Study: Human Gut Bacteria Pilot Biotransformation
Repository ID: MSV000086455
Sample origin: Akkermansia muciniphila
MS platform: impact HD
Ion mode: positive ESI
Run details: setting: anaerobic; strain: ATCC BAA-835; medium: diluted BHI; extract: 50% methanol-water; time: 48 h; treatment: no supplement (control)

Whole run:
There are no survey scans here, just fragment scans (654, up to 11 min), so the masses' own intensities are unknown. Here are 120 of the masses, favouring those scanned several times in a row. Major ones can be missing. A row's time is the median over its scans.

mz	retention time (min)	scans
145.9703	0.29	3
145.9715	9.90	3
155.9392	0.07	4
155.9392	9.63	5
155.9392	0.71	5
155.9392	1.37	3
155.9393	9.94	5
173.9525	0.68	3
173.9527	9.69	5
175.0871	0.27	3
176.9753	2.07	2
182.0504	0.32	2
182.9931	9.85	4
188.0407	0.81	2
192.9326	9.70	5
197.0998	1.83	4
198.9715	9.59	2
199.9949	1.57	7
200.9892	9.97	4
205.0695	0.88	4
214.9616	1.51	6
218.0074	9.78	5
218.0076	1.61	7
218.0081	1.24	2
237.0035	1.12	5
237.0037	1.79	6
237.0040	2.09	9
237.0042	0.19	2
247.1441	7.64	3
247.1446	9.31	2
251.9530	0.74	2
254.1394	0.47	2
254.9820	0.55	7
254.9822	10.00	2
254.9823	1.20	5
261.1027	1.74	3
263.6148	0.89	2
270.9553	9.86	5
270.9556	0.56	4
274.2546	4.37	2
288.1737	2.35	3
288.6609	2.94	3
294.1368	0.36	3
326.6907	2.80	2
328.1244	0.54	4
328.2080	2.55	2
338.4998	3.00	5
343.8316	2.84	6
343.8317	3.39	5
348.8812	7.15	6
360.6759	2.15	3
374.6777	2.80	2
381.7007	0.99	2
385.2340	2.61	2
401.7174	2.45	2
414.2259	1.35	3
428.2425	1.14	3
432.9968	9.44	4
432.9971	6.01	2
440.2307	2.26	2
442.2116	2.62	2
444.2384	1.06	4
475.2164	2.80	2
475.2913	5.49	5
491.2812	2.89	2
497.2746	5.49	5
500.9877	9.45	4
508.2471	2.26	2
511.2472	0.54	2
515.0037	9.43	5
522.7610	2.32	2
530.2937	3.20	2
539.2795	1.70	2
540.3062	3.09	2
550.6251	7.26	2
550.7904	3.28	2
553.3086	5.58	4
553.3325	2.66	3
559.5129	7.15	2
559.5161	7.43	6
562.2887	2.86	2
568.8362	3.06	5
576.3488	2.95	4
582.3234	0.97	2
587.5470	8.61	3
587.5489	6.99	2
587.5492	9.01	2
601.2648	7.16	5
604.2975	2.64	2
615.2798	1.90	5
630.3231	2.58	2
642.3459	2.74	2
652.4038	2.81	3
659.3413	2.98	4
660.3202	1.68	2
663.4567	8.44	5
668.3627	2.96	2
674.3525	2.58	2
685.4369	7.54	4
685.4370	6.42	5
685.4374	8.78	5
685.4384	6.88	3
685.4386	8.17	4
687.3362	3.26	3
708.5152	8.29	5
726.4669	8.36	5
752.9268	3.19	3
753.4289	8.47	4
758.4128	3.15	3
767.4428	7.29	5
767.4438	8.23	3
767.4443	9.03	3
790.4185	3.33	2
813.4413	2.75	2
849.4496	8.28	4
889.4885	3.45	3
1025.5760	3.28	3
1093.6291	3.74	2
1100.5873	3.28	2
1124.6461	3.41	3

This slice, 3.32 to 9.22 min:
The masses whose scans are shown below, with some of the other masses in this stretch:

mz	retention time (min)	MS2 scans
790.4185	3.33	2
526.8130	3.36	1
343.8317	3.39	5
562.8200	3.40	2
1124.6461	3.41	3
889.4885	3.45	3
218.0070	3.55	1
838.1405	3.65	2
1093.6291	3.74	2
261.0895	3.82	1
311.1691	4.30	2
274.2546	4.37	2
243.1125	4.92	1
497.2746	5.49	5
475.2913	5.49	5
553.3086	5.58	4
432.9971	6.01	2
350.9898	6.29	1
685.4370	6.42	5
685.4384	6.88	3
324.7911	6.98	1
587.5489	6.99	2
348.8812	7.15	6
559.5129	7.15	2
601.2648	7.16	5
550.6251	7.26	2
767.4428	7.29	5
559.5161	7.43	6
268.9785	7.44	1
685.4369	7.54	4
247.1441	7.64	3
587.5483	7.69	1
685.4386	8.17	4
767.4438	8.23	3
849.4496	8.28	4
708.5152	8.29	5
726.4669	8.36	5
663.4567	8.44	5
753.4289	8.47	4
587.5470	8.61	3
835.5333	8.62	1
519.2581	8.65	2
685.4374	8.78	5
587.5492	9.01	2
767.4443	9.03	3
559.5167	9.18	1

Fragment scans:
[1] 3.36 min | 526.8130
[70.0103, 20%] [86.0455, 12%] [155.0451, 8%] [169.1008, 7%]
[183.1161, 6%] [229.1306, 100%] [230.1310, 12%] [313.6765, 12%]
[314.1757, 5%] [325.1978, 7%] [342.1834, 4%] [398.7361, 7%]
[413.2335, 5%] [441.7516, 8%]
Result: No confident formula. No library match.

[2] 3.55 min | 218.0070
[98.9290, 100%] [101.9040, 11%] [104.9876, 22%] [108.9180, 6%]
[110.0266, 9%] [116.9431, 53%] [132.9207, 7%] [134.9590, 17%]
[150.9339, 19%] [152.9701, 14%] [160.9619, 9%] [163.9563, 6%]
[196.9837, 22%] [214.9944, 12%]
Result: Likely inorganic or metal-containing ion. (p = 0.80)

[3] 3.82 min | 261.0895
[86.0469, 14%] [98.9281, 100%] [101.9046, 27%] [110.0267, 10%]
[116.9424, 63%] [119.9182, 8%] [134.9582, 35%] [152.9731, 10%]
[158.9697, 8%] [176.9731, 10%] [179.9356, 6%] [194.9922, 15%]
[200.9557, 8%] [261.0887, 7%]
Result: Likely inorganic or metal-containing ion. (p = 0.80)

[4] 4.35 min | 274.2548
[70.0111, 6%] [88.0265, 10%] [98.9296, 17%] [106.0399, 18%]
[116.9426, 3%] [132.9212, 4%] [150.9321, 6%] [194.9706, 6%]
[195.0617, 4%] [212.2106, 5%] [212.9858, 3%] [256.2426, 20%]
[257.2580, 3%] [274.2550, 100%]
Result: Losses from the precursor: H2O to 256.2426. No confident formula. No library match.

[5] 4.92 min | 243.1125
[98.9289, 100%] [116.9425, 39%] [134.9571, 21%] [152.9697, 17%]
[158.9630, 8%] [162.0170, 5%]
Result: Likely inorganic or metal-containing ion. (p = 0.80)

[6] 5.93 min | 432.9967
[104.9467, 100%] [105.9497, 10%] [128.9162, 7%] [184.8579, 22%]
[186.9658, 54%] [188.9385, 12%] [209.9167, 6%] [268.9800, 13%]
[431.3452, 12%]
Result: Likely inorganic or metal-containing ion. (p = 0.80)

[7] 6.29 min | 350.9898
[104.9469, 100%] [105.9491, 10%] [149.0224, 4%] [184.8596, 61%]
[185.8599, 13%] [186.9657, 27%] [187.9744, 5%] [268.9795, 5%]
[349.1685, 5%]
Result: Likely inorganic or metal-containing ion. (p = 0.80)

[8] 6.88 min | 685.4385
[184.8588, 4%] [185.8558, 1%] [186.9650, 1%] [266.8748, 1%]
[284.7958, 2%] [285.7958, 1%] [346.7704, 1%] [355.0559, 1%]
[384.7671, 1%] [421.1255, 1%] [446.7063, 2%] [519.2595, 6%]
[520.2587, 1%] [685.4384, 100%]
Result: Ion formula C42H63NaO4P+; adduct and structure open. This ion alone may not settle the call.

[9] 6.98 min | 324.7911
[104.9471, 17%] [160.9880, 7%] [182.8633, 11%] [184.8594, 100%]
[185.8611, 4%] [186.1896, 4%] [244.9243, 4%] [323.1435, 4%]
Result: Likely inorganic or metal-containing ion. (p = 0.80)

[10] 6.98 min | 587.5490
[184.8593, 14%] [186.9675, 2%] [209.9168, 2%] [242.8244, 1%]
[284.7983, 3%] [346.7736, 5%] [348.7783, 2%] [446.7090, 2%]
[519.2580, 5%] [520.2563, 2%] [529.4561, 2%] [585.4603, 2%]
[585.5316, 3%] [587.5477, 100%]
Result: Likely inorganic or metal-containing ion. (p = 0.80)

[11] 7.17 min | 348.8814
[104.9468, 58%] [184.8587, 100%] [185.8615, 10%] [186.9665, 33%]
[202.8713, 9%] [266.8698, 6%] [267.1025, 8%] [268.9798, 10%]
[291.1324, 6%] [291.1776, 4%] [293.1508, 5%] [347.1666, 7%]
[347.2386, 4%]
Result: Likely inorganic or metal-containing ion. (p = 0.80)

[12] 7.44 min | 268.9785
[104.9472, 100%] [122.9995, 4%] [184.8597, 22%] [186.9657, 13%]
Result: Likely inorganic or metal-containing ion. This scan alone may not settle the call. (p = 0.75)

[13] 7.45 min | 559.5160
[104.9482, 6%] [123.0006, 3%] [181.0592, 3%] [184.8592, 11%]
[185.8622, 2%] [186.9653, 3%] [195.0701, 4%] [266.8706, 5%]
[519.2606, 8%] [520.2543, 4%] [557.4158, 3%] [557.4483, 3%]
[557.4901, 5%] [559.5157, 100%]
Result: Likely inorganic or metal-containing ion. (p = 0.80)

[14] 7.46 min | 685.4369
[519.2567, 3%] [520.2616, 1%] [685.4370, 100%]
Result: Ion formula probably C42H63NaO4P+. This ion alone may not settle the call.

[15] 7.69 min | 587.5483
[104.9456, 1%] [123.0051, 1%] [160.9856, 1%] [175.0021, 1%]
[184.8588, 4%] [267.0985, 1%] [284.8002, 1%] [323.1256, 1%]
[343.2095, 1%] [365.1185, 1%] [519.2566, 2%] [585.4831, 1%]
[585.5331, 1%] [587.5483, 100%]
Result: Likely inorganic or metal-containing ion. This scan alone may not settle the call. (p = 0.78)

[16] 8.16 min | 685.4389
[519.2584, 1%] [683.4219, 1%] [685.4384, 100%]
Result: Ion formula C42H63NaO4P+; adduct and structure open. This ion alone may not settle the call.

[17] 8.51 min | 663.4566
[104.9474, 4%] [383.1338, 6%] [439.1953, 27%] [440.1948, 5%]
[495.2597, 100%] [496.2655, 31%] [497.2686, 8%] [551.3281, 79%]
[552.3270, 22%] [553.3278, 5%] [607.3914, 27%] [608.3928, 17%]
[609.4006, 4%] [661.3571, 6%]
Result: Ion formula C42H64O4P+; adduct and structure open. This scan alone may not settle the call. Some main peaks are unassigned, so the spectrum may be mixed.

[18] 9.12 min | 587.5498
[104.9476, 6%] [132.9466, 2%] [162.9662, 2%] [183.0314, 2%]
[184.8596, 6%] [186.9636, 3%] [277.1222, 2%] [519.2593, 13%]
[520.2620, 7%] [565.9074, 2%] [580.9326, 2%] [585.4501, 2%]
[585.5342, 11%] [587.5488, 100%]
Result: Likely inorganic or metal-containing ion. (p = 0.80)

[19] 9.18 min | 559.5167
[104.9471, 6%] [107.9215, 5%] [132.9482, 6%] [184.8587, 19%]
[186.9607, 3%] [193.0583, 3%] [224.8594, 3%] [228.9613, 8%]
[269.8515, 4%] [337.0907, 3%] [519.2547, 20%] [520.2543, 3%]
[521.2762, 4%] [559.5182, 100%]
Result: Likely inorganic or metal-containing ion. (p = 0.80)

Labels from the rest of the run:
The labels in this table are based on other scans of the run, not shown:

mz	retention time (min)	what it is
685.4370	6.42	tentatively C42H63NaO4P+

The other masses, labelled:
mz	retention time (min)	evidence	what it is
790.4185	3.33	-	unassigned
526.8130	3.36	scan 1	unassigned
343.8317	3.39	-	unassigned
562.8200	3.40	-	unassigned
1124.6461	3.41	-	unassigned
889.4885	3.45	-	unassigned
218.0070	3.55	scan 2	probably an inorganic or metal-containing ion
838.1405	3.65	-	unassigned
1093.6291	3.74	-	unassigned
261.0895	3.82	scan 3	probably an inorganic or metal-containing ion
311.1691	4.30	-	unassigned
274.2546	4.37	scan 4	unassigned
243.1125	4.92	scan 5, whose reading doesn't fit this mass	unassigned
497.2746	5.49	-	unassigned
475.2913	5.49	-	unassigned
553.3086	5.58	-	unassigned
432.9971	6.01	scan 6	probably an inorganic or metal-containing ion
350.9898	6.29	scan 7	probably an inorganic or metal-containing ion
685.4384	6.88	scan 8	probably C42H63NaO4P+
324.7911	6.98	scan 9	probably an inorganic or metal-containing ion
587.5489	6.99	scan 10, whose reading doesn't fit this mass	unassigned
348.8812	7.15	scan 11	probably an inorganic or metal-containing ion
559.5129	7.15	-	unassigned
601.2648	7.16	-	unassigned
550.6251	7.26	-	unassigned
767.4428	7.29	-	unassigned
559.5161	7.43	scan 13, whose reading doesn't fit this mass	unassigned
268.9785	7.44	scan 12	probably an inorganic or metal-containing ion
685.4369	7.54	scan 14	tentatively C42H63NaO4P+
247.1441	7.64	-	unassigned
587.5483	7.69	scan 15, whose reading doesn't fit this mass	unassigned
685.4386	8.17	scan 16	probably C42H63NaO4P+
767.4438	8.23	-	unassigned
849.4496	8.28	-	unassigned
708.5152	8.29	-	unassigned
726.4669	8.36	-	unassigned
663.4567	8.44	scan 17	probably C42H64O4P+ (the spectrum may be mixed)
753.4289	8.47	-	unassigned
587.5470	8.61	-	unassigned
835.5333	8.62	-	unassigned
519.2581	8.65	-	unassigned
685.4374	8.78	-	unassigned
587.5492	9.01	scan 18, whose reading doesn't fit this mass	unassigned
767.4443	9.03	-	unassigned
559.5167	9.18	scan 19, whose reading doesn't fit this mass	unassigned